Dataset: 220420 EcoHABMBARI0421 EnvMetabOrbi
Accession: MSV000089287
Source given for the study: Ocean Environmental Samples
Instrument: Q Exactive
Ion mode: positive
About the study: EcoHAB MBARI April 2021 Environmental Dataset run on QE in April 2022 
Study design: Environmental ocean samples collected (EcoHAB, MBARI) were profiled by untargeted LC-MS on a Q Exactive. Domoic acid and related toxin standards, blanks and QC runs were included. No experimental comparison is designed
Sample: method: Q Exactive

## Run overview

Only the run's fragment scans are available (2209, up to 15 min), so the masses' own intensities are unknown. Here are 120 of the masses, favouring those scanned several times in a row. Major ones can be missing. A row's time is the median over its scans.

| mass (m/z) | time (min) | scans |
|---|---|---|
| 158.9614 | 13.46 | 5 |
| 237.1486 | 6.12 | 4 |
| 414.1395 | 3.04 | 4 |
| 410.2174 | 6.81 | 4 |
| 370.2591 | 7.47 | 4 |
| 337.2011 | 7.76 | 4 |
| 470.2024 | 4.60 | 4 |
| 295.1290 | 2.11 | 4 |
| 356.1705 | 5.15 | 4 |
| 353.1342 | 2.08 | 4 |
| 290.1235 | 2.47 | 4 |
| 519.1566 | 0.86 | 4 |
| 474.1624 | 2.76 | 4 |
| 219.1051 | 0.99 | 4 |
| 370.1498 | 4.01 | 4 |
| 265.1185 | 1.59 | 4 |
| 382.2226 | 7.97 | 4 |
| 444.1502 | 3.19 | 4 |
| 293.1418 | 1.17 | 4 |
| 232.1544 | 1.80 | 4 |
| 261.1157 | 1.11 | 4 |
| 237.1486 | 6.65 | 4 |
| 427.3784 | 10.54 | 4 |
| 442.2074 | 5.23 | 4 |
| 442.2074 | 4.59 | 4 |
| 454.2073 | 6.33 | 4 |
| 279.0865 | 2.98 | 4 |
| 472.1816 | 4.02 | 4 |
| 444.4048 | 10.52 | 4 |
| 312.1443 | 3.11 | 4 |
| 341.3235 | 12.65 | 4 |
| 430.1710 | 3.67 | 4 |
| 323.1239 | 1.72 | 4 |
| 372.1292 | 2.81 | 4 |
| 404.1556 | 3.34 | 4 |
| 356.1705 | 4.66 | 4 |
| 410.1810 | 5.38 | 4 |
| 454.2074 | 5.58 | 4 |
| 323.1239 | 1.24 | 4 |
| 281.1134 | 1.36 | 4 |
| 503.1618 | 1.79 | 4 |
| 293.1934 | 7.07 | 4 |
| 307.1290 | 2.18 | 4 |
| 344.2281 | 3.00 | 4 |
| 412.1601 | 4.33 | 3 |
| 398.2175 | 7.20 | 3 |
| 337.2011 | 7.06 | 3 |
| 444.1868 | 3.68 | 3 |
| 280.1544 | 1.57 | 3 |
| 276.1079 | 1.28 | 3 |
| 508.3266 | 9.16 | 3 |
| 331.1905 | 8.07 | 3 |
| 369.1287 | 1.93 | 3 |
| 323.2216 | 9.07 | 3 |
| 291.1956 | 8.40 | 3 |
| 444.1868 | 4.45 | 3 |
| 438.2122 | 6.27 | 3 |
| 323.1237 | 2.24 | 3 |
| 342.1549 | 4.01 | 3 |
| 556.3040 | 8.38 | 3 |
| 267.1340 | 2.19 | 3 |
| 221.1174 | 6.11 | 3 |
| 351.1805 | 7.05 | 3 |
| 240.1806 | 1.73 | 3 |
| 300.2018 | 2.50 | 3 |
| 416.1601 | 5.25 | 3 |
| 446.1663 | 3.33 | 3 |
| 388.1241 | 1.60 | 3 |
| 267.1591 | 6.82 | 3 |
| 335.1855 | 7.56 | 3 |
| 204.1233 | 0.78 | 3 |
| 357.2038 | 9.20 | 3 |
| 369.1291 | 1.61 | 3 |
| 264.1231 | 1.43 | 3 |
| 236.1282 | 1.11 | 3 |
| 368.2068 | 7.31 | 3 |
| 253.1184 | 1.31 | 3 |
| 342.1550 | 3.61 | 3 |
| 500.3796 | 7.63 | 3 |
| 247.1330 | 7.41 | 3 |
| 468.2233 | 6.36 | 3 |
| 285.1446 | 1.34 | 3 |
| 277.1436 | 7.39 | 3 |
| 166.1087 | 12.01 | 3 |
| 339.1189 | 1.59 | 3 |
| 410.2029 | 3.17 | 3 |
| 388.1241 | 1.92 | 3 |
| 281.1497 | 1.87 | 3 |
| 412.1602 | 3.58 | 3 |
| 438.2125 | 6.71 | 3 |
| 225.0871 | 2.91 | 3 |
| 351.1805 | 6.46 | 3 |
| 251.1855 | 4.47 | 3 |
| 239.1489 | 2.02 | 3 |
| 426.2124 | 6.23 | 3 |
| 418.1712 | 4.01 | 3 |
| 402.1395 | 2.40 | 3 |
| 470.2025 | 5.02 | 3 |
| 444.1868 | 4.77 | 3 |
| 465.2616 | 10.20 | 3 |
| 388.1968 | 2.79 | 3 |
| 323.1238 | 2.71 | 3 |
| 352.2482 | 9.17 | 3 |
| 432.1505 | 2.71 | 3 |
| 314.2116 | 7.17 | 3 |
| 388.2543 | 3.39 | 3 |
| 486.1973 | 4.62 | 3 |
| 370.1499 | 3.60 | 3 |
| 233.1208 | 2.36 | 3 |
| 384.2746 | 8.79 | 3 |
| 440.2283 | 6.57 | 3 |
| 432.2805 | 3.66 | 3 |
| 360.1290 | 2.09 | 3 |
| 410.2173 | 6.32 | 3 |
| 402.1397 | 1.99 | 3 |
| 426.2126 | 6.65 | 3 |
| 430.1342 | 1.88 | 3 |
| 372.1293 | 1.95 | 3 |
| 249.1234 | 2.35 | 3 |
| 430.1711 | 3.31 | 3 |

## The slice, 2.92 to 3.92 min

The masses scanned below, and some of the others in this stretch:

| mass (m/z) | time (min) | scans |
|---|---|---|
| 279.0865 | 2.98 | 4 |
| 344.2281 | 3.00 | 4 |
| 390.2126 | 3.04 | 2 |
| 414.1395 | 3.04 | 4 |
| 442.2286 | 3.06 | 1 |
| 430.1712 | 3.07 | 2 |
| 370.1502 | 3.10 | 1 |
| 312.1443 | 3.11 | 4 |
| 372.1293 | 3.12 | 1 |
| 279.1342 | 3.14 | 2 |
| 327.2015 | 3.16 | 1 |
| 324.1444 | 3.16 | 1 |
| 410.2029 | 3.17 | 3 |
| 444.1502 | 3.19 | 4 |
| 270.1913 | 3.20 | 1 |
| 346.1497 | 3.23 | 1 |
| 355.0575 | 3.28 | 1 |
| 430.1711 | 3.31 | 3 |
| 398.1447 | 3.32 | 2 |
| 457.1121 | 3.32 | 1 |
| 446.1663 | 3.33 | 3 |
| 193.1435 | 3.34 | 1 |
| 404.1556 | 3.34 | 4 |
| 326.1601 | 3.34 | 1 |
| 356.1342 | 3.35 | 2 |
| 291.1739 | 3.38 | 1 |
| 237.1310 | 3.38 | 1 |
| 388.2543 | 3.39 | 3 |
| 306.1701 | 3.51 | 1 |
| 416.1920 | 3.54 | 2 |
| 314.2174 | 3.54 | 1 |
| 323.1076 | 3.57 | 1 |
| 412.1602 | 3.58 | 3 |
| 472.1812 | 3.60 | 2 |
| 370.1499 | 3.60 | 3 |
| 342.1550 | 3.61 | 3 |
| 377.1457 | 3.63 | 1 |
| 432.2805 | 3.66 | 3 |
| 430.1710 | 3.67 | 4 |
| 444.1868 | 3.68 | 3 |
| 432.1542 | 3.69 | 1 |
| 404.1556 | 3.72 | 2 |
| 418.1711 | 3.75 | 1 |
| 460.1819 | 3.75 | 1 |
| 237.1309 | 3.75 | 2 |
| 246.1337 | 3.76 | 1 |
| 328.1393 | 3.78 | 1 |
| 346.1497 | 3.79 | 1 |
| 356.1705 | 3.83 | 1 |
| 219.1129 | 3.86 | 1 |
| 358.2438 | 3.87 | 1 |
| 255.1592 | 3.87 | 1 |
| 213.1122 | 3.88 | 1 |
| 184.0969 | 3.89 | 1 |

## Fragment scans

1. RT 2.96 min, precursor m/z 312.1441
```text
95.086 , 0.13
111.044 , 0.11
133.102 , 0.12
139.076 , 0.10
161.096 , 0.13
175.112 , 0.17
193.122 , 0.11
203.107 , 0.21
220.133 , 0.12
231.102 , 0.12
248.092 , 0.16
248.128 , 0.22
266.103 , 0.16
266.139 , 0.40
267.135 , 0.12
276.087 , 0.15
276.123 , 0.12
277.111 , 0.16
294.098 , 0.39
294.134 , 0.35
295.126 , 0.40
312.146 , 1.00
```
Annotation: C15H22NO6+; most likely C15H21NO6 as [M+H]+. No structure assigned.
Peaks:
  95.086 = C7H11+
  111.044 = C6H7O2+
  133.102 = C10H13+ loss of C5H9NO6
  139.076 = C8H11O2+ loss of C7H11NO4
  161.096 = C11H13O+ loss of C4H9NO5
  175.112 = C12H15O+ loss of C3H7NO5
  193.122 = C12H17O2+ loss of C3H5NO4
  203.107 = C13H15O2+ loss of C2H7NO4
  220.133 = C13H18NO2+ loss of C2H4O4
  231.102 = C14H15O3+
  248.092 = C13H14NO4+
  248.128 = C14H18NO3+ loss of CH2O2 + H2O
  266.103 = C13H16NO5+ loss of C2H6O
  266.139 = C14H20NO4+ loss of CH2O2
  276.123 = C15H18NO4+ loss of 2 H2O
  294.134 = C15H20NO5+ loss of H2O
  312.146 = C15H22NO6+ precursor

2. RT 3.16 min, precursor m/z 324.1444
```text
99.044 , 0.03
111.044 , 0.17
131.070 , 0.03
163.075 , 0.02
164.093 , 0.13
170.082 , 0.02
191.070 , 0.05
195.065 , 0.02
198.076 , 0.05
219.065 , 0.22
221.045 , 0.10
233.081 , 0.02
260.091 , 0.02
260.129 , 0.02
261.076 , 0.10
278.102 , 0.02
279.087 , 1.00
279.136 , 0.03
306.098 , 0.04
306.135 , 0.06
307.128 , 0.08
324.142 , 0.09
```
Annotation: Ion formula probably C16H22NO6+.
Peaks:
  111.044 = C6H7O2+
  191.070 = C11H11O3+ loss of C5H11NO3
  198.076 = C9H12NO4+ loss of C7H10O2
  219.065 = C12H11O4+ loss of C4H11NO2
  221.045 = C11H9O5+ loss of C5H13NO
  261.076 = C14H13O5+
  279.087 = C14H15O6+ loss of C2H7N
  306.135 = C16H20NO5+ loss of H2O
  324.142 = C16H22NO6+ precursor

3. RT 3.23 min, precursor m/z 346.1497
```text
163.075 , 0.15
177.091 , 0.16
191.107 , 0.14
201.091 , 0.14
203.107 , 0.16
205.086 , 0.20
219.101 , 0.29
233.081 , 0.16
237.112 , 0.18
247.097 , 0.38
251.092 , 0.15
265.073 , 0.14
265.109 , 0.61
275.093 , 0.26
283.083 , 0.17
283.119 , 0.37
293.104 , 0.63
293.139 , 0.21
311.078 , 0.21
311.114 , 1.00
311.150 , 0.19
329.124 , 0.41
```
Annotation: C15H24NO8+; most likely C15H20O8 as [M+NH4]+. No structure assigned.

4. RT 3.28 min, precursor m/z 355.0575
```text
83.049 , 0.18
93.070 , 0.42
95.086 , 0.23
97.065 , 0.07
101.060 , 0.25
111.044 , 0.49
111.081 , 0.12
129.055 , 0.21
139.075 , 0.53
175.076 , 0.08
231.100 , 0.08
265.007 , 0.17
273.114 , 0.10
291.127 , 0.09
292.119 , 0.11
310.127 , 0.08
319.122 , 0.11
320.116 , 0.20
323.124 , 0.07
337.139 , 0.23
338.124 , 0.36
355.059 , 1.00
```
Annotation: Small ions: 139.075 C8H11O2+, 129.055 C6H9O3+, 111.081 C7H11O+, 111.044 C6H7O2+, 101.060 C5H9O2+, 97.065 C6H9O+, 95.086 C7H11+, 93.070 C7H9+, 83.049 C5H7O+.

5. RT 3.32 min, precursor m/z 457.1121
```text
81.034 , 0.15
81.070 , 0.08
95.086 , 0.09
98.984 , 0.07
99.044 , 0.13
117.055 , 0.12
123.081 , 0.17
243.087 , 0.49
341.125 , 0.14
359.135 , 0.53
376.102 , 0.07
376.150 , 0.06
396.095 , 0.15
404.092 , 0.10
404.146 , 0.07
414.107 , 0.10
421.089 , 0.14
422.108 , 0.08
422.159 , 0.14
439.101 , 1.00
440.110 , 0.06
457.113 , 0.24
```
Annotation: [M+H]+ of C17H21N4O9P. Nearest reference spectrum flavin mononucleotide, Cc1cc2nc3c(=O)[nH]c(=O)nc-3n(CC(O)C(O)C(O)COP(=O)(O)O)c2cc1C; the fit is partial, so an isomer is as likely.
Peaks:
  81.034 = C5H5O+
  98.984 = H4O4P+
  99.044 = C5H7O2+
  117.055 = C5H9O3+
  359.135 = C17H19N4O5+ loss of H3PO4
  396.095 = C16H19N3O7P+ loss of CH3NO2
  414.107 = C16H21N3O8P+ loss of HNCO
  439.101 = C17H20N4O8P+ loss of H2O
  457.113 = C17H22N4O9P+ precursor

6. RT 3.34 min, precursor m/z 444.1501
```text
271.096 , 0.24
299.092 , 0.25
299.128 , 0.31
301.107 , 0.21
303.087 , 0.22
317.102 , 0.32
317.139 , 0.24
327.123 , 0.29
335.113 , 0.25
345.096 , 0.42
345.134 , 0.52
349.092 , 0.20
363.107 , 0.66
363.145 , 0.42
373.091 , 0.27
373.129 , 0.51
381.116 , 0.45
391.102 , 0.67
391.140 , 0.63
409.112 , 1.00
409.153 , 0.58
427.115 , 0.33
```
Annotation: C19H26NO11+; most likely C19H22O11 as [M+NH4]+. No structure assigned.
Peaks:
  271.096 = C16H15O4+
  299.092 = C17H15O5+
  299.128 = C18H19O4+
  301.107 = C17H17O5+
  303.087 = C16H15O6+
  317.102 = C17H17O6+
  317.139 = C18H21O5+ loss of CH5NO6
  335.113 = C17H19O7+ loss of C2H7NO4
  345.096 = C18H17O7+
  349.092 = C17H17O8+
  363.107 = C18H19O8+
  391.102 = C19H19O9+ loss of 2 H2O + NH3
  409.112 = C19H21O10+ loss of H2O + NH3

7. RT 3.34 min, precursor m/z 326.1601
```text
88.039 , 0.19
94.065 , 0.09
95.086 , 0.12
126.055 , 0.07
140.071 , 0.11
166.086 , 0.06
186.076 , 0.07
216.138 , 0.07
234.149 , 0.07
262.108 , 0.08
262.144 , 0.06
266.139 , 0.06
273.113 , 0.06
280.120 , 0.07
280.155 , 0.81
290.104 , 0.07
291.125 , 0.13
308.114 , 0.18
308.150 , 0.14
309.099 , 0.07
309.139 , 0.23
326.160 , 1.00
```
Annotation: C16H24NO6+; most likely C16H23NO6 as [M+H]+. No structure assigned.
Peaks:
  88.039 = C3H6NO2+
  94.065 = C6H8N+
  95.086 = C7H11+
  126.055 = C6H8NO2+
  140.071 = C7H10NO2+ loss of C9H14O4
  166.086 = C9H12NO2+ loss of C7H12O4
  186.076 = C8H12NO4+ loss of C8H12O2
  216.138 = C14H18NO+ loss of C2H6O5
  234.149 = C14H20NO2+ loss of C2H4O4
  262.108 = C14H16NO4+
  262.144 = C15H20NO3+ loss of CH2O2 + H2O
  266.139 = C14H20NO4+ loss of C2H4O2
  273.113 = C16H17O4+ loss of 2 H2O + NH3
  280.155 = C15H22NO4+ loss of CH2O2
  308.150 = C16H22NO5+ loss of H2O
  326.160 = C16H24NO6+ precursor

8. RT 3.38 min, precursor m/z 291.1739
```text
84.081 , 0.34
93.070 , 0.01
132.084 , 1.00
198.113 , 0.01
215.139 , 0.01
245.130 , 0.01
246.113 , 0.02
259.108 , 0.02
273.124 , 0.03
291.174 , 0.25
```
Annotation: C13H27N2O3S+; most likely C13H26N2O3S as [M+H]+. No structure assigned.
Peaks:
  84.081 = C5H10N+
  132.084 = C6H14NS+ loss of C7H13NO3
  291.174 = C13H27N2O3S+ precursor

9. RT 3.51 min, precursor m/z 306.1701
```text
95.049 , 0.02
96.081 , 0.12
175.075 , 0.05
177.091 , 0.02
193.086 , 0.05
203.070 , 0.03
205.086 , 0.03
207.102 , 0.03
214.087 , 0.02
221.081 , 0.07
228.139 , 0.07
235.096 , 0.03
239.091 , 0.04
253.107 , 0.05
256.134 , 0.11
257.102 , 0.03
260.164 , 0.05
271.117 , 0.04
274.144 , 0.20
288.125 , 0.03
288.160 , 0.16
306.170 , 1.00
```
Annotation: C17H24NO4+; most likely C17H23NO4 as [M+H]+. No structure assigned.
Peaks:
  95.049 = C6H7O+
  96.081 = C6H10N+
  175.075 = C11H11O2+ loss of C6H13NO2
  177.091 = C11H13O2+ loss of C6H11NO2
  193.086 = C11H13O3+ loss of C6H11NO
  203.070 = C12H11O3+ loss of C5H13NO
  205.086 = C12H13O3+ loss of C5H11NO
  207.102 = C12H15O3+ loss of C5H9NO
  221.081 = C12H13O4+ loss of C5H11N
  228.139 = C15H18NO+ loss of C2H6O3
  235.096 = C13H15O4+ loss of C4H9N
  256.134 = C16H18NO2+
  260.164 = C16H22NO2+ loss of CH2O2
  274.144 = C16H20NO3+ loss of CH4O
  288.160 = C17H22NO3+ loss of H2O
  306.170 = C17H24NO4+ precursor

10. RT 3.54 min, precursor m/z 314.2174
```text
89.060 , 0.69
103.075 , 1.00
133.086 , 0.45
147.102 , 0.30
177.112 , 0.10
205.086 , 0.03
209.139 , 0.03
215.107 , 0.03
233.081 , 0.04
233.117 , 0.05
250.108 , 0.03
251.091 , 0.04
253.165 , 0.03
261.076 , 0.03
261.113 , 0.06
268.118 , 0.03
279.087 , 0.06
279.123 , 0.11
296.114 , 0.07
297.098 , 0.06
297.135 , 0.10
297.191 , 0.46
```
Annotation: C13H32NO7+; most likely C13H28O7 as [M+NH4]+. No structure assigned.
Peaks:
  89.060 = C4H9O2+
  103.075 = C5H11O2+
  133.086 = C6H13O3+
  147.102 = C7H15O3+
  297.191 = C13H29O7+ loss of NH3
Structure candidates for C13H28O7 [M+NH4]+, most likely first:
  hexaethylene glycol monomethyl ether, COCCOCCOCCOCCOCCOCCO: 0.46
  something else: 0.54

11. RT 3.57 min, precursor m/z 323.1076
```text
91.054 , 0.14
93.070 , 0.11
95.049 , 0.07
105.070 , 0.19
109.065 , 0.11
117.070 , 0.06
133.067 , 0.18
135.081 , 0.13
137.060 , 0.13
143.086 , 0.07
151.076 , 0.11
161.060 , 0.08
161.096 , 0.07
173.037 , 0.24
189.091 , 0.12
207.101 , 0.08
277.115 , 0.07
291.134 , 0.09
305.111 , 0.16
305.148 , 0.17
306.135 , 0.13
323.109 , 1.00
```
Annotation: Small ions: 151.076 C9H11O2+, 143.086 C11H11+, 137.060 C8H9O2+, 135.081 C9H11O+, 117.070 C9H9+, 109.065 C7H9O+, 105.070 C8H9+, 95.049 C6H7O+, 93.070 C7H9+, 91.054 C7H7+. Possible markers: 91.054 (benzyl or tropylium).

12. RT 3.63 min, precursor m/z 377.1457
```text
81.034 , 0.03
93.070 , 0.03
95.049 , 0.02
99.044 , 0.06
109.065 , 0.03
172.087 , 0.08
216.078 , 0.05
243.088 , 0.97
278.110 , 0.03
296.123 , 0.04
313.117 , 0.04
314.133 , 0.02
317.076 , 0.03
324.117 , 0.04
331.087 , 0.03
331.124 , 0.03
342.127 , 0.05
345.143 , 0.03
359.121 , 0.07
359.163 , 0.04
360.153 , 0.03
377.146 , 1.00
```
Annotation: Tentatively Riboflavin, Cc1cc2nc3c(=O)[nH]c(=O)nc-3n(CC(O)C(O)C(O)CO)c2cc1C (C17H20N4O6, [M+H]+).
Peaks:
  99.044 = C5H7O2+
  172.087 = C10H10N3+
  216.078 = C11H10N3O2+ loss of C6H11NO4
  243.088 = C12H11N4O2+ loss of C5H10O4
  377.146 = C17H21N4O6+ precursor
Structure candidates for C17H20N4O6 [M+H]+, most likely first:
  Riboflavin, Cc1cc2nc3c(=O)[nH]c(=O)nc-3n(CC(O)C(O)C(O)CO)c2cc1C: 0.56
  Cc1ccc2c(nc3c(=O)[nH]c(=O)nc-3n2CC(O)C(O)C(O)CO)c1C: 0.06
  C=c1nc2c(c(=O)[nH]1)=Nc1cc(C)c(O)cc1N2CC(O)C(O)C(O)CO: 0.03
  something else: 0.35

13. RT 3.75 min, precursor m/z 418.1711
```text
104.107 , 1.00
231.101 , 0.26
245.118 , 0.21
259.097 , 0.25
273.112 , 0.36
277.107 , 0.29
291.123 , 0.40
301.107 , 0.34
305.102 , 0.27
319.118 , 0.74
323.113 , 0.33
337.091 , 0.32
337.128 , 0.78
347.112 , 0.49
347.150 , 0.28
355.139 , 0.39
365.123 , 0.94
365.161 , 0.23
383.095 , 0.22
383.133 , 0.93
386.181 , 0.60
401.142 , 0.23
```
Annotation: Ion formula C18H28NO10+; adduct and structure open.
Peaks:
  245.118 = C15H17O3+
  259.097 = C15H15O4+
  273.112 = C16H17O4+
  277.107 = C15H17O5+
  291.123 = C16H19O5+
  301.107 = C17H17O5+
  305.102 = C16H17O6+
  319.118 = C17H19O6+
  323.113 = C16H19O7+
  337.128 = C17H21O7+
  347.112 = C18H19O7+
  355.139 = C17H23O8+ loss of CH5NO2
  365.123 = C18H21O8+ loss of 2 H2O + NH3
  383.133 = C18H23O9+ loss of H2O + NH3

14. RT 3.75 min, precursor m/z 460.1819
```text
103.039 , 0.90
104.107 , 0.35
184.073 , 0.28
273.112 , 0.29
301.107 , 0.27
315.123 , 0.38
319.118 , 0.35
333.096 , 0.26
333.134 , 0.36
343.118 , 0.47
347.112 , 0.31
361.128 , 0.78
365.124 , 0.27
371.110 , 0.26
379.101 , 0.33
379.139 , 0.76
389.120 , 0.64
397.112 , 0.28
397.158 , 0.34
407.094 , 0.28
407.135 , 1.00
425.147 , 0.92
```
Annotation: Ion formula C20H30NO11+; adduct and structure open.
Peaks:
  103.039 = C4H7O3+
  301.107 = C17H17O5+
  315.123 = C18H19O5+
  319.118 = C17H19O6+
  333.096 = C17H17O7+
  333.134 = C18H21O6+
  343.118 = C19H19O6+
  347.112 = C18H19O7+
  361.128 = C19H21O7+
  365.124 = C18H21O8+
  379.139 = C19H23O8+

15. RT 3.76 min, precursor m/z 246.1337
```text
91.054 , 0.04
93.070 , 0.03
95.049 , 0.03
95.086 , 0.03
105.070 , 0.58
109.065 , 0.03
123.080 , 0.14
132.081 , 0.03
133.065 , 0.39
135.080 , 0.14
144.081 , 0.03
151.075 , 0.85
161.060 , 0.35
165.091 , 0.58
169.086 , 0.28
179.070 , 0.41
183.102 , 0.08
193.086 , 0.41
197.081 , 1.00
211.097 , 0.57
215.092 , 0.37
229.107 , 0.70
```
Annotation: Ion formula C11H20NO5+; adduct and structure open.
Peaks:
  105.070 = C8H9+
  123.080 = C8H11O+ loss of C3H9NO4
  133.065 = C9H9O+
  135.080 = C9H11O+
  151.075 = C9H11O2+
  161.060 = C10H9O2+
  165.091 = C10H13O2+
  169.086 = C9H13O3+ loss of C2H7NO2
  179.070 = C10H11O3+
  183.102 = C10H15O3+ loss of CH5NO2
  193.086 = C11H13O3+ loss of 2 H2O + NH3
  197.081 = C10H13O4+
  211.097 = C11H15O4+ loss of H2O + NH3
  215.092 = C10H15O5+ loss of CH5N
  229.107 = C11H17O5+ loss of NH3

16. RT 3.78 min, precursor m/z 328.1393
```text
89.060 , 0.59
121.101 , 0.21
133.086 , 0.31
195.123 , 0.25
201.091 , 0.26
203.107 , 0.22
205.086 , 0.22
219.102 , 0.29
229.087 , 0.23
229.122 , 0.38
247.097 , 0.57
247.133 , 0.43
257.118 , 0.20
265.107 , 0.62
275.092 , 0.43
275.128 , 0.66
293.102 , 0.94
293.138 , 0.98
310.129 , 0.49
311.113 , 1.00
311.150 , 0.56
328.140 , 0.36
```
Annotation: Ion formula C15H22NO7+; adduct and structure open.
Peaks:
  89.060 = C4H9O2+
  121.101 = C9H13+
  133.086 = C6H13O3+ loss of C9H9NO4
  201.091 = C13H13O2+
  203.107 = C13H15O2+ loss of C2H7NO5
  205.086 = C12H13O3+ loss of C3H9NO4
  219.102 = C13H15O3+ loss of C2H7NO4
  229.087 = C14H13O3+
  247.097 = C14H15O4+
  265.107 = C14H17O5+ loss of CH5NO2
  275.092 = C15H15O5+ loss of 2 H2O + NH3
  293.102 = C15H17O6+ loss of H2O + NH3
  310.129 = C15H20NO6+ loss of H2O
  311.113 = C15H19O7+ loss of NH3
  328.140 = C15H22NO7+ precursor

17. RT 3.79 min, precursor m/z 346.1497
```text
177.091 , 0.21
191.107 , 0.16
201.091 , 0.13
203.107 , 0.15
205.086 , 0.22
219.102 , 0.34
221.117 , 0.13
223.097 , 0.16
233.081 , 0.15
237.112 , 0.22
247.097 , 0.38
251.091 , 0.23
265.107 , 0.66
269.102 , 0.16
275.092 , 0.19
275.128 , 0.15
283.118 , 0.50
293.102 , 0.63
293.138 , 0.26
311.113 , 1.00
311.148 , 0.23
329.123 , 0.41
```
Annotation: C15H24NO8+; most likely C15H20O8 as [M+NH4]+. No structure assigned.
Peaks:
  177.091 = C11H13O2+ loss of C4H11NO6
  191.107 = C12H15O2+ loss of C3H9NO6
  201.091 = C13H13O2+
  203.107 = C13H15O2+
  205.086 = C12H13O3+
  219.102 = C13H15O3+
  221.117 = C13H17O3+ loss of C2H7NO5
  223.097 = C12H15O4+ loss of C3H9NO4
  233.081 = C13H13O4+
  237.112 = C13H17O4+ loss of C2H7NO4
  247.097 = C14H15O4+
  251.091 = C13H15O5+
  265.107 = C14H17O5+
  269.102 = C13H17O6+ loss of C2H7NO2
  275.092 = C15H15O5+
  283.118 = C14H19O6+ loss of CH5NO2
  293.102 = C15H17O6+ loss of 2 H2O + NH3
  311.113 = C15H19O7+ loss of H2O + NH3
  329.123 = C15H21O8+ loss of NH3

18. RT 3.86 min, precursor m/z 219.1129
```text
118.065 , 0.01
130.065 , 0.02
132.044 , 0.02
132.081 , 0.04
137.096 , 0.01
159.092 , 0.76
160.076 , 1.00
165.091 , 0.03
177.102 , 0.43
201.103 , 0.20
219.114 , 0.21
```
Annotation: C12H15N2O2+; most likely C12H14N2O2 as [M+H]+. No structure assigned. Class: Indoles and derivatives.
Peaks:
  159.092 = C10H11N2+ loss of C2H4O2
  160.076 = C10H10NO+ loss of C2H5NO
  177.102 = C10H13N2O+ loss of C2H2O
  201.103 = C12H13N2O+ loss of H2O
  219.114 = C12H15N2O2+ precursor
Structure candidates for C12H14N2O2 [M+H]+, most likely first:
  N-Acetylserotonin, CC(=O)NCCc1c[nH]c2ccc(O)cc12: 0.11
  3a-acetoxyl-1,2,3,3a,8,8a-hexahydropyrrolo-[2,3-b]indol, CC(=O)OC12CCNC1Nc1ccccc12: 0.03
  something else: 0.86

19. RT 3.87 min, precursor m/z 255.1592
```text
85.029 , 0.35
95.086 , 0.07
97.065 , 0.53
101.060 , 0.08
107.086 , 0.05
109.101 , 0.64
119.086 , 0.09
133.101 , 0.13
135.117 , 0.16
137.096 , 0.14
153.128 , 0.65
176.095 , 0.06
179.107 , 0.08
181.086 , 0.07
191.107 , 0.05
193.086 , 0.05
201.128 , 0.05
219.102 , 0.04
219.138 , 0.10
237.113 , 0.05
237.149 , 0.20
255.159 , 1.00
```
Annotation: Ion formula C14H23O4+; adduct and structure open.
Peaks:
  85.029 = C4H5O2+ loss of C10H18O2
  95.086 = C7H11+ loss of C7H12O4
  97.065 = C6H9O+ loss of C8H14O3
  101.060 = C5H9O2+ loss of C9H14O2
  107.086 = C8H11+ loss of C6H12O4
  109.101 = C8H13+ loss of C6H10O4
  119.086 = C9H11+ loss of C5H12O4
  133.101 = C10H13+ loss of C4H10O4
  135.117 = C10H15+ loss of C4H8O4
  137.096 = C9H13O+ loss of C5H10O3
  153.128 = C10H17O+ loss of C4H6O3
  179.107 = C11H15O2+ loss of C3H8O2
  181.086 = C10H13O3+ loss of C4H10O
  191.107 = C12H15O2+
  193.086 = C11H13O3+
  201.128 = C14H17O+ loss of 3 H2O
  219.138 = C14H19O2+ loss of 2 H2O
  237.149 = C14H21O3+ loss of H2O
  255.159 = C14H23O4+ precursor

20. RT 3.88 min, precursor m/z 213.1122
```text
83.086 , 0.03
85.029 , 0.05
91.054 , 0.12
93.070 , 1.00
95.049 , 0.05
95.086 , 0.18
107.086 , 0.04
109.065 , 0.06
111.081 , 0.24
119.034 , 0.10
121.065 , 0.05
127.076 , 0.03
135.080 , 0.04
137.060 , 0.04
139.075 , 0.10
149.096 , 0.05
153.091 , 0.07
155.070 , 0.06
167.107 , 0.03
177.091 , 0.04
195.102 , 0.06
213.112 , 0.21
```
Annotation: Ion formula C11H17O4+; adduct and structure open.
Peaks:
  85.029 = C4H5O2+ loss of C7H12O2
  91.054 = C7H7+ loss of C4H10O4
  93.070 = C7H9+ loss of C4H8O4
  95.049 = C6H7O+ loss of C5H10O3
  95.086 = C7H11+ loss of C4H6O4
  107.086 = C8H11+ loss of C3H6O4
  109.065 = C7H9O+ loss of C4H8O3
  111.081 = C7H11O+ loss of C4H6O3
  119.034 = C4H7O4+ loss of C7H10
  121.065 = C8H9O+ loss of C3H8O3
  137.060 = C8H9O2+ loss of C3H8O2
  139.075 = C8H11O2+ loss of C3H6O2
  149.096 = C10H13O+ loss of CH2O2 + H2O
  153.091 = C9H13O2+ loss of C2H4O2
  155.070 = C8H11O3+ loss of C3H6O
  195.102 = C11H15O3+ loss of H2O
  213.112 = C11H17O4+ precursor

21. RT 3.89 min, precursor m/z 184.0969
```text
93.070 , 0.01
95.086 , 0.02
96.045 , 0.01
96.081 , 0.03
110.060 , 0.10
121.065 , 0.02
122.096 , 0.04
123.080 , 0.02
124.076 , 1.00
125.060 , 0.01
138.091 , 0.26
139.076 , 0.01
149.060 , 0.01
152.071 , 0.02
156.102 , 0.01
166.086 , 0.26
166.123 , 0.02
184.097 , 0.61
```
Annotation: C9H14NO3+; most likely C9H13NO3 as [M+H]+. No structure assigned.
Peaks:
  110.060 = C6H8NO+ loss of C3H6O2
  124.076 = C7H10NO+ loss of C2H4O2
  138.091 = C8H12NO+ loss of CH2O2
  166.086 = C9H12NO2+ loss of H2O
  184.097 = C9H14NO3+ precursor
Structure candidates for C9H13NO3 [M+H]+, most likely first:
  CC1(C)OC(=O)C2C(=O)NCCC21: 0.07
  O=C(O)CC12CCCN1C(=O)CC2 (in silico): 0.04
  something else: 0.89

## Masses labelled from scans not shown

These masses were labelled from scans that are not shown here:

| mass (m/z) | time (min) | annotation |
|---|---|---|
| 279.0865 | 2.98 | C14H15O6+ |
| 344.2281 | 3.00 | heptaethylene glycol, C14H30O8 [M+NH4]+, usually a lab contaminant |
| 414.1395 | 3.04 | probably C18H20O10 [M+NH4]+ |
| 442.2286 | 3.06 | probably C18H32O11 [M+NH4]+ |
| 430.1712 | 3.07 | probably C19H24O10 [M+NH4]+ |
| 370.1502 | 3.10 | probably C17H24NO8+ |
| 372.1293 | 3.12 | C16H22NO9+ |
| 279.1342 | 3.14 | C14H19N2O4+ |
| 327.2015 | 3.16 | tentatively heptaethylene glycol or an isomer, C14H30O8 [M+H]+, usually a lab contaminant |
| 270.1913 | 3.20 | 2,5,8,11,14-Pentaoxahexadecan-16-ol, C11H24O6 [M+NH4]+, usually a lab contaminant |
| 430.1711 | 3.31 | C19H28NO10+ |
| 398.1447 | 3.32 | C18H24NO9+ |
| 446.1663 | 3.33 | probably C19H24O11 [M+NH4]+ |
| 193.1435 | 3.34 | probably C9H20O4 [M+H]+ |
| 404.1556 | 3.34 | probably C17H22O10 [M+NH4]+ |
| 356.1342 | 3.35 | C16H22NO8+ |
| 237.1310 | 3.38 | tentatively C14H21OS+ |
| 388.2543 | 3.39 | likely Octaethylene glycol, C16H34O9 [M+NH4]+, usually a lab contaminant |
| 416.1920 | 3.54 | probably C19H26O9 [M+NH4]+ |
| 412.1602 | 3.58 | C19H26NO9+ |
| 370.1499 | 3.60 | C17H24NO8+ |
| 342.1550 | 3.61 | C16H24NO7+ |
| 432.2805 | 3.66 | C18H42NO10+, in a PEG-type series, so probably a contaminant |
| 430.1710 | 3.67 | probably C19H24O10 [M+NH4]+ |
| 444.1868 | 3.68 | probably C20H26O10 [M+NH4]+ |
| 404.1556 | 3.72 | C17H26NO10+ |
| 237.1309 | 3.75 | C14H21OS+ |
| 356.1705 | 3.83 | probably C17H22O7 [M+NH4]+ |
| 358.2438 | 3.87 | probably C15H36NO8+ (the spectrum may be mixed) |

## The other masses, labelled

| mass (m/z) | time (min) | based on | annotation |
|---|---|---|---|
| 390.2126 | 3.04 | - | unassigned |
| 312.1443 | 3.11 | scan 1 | probably C15H21NO6 [M+H]+ |
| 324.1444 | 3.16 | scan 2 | tentatively C16H22NO6+ |
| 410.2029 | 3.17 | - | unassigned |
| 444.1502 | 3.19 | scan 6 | probably C19H22O11 [M+NH4]+ |
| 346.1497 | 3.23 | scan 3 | probably C15H20O8 [M+NH4]+ |
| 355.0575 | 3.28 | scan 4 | unassigned |
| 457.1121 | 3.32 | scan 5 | tentatively flavin mononucleotide or an isomer, C17H21N4O9P [M+H]+ |
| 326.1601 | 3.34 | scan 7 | probably C16H23NO6 [M+H]+ |
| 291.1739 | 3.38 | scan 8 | probably C13H26N2O3S [M+H]+ |
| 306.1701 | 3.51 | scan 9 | probably C17H23NO4 [M+H]+ |
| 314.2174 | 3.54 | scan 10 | probably C13H28O7 [M+NH4]+ |
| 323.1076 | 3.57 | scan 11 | unassigned |
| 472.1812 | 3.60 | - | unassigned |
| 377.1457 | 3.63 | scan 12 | tentatively Riboflavin, C17H20N4O6 [M+H]+ |
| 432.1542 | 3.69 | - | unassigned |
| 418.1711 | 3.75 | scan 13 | C18H28NO10+ |
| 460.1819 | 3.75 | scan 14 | C20H30NO11+ |
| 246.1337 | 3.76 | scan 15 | C11H20NO5+ |
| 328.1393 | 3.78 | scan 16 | C15H22NO7+ |
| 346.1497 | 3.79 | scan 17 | probably C15H20O8 [M+NH4]+ |
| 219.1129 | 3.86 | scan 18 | probably C12H14N2O2 [M+H]+ |
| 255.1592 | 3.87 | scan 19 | C14H23O4+ |
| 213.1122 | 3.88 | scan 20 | C11H17O4+ |
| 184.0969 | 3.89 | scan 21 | probably C9H13NO3 [M+H]+ |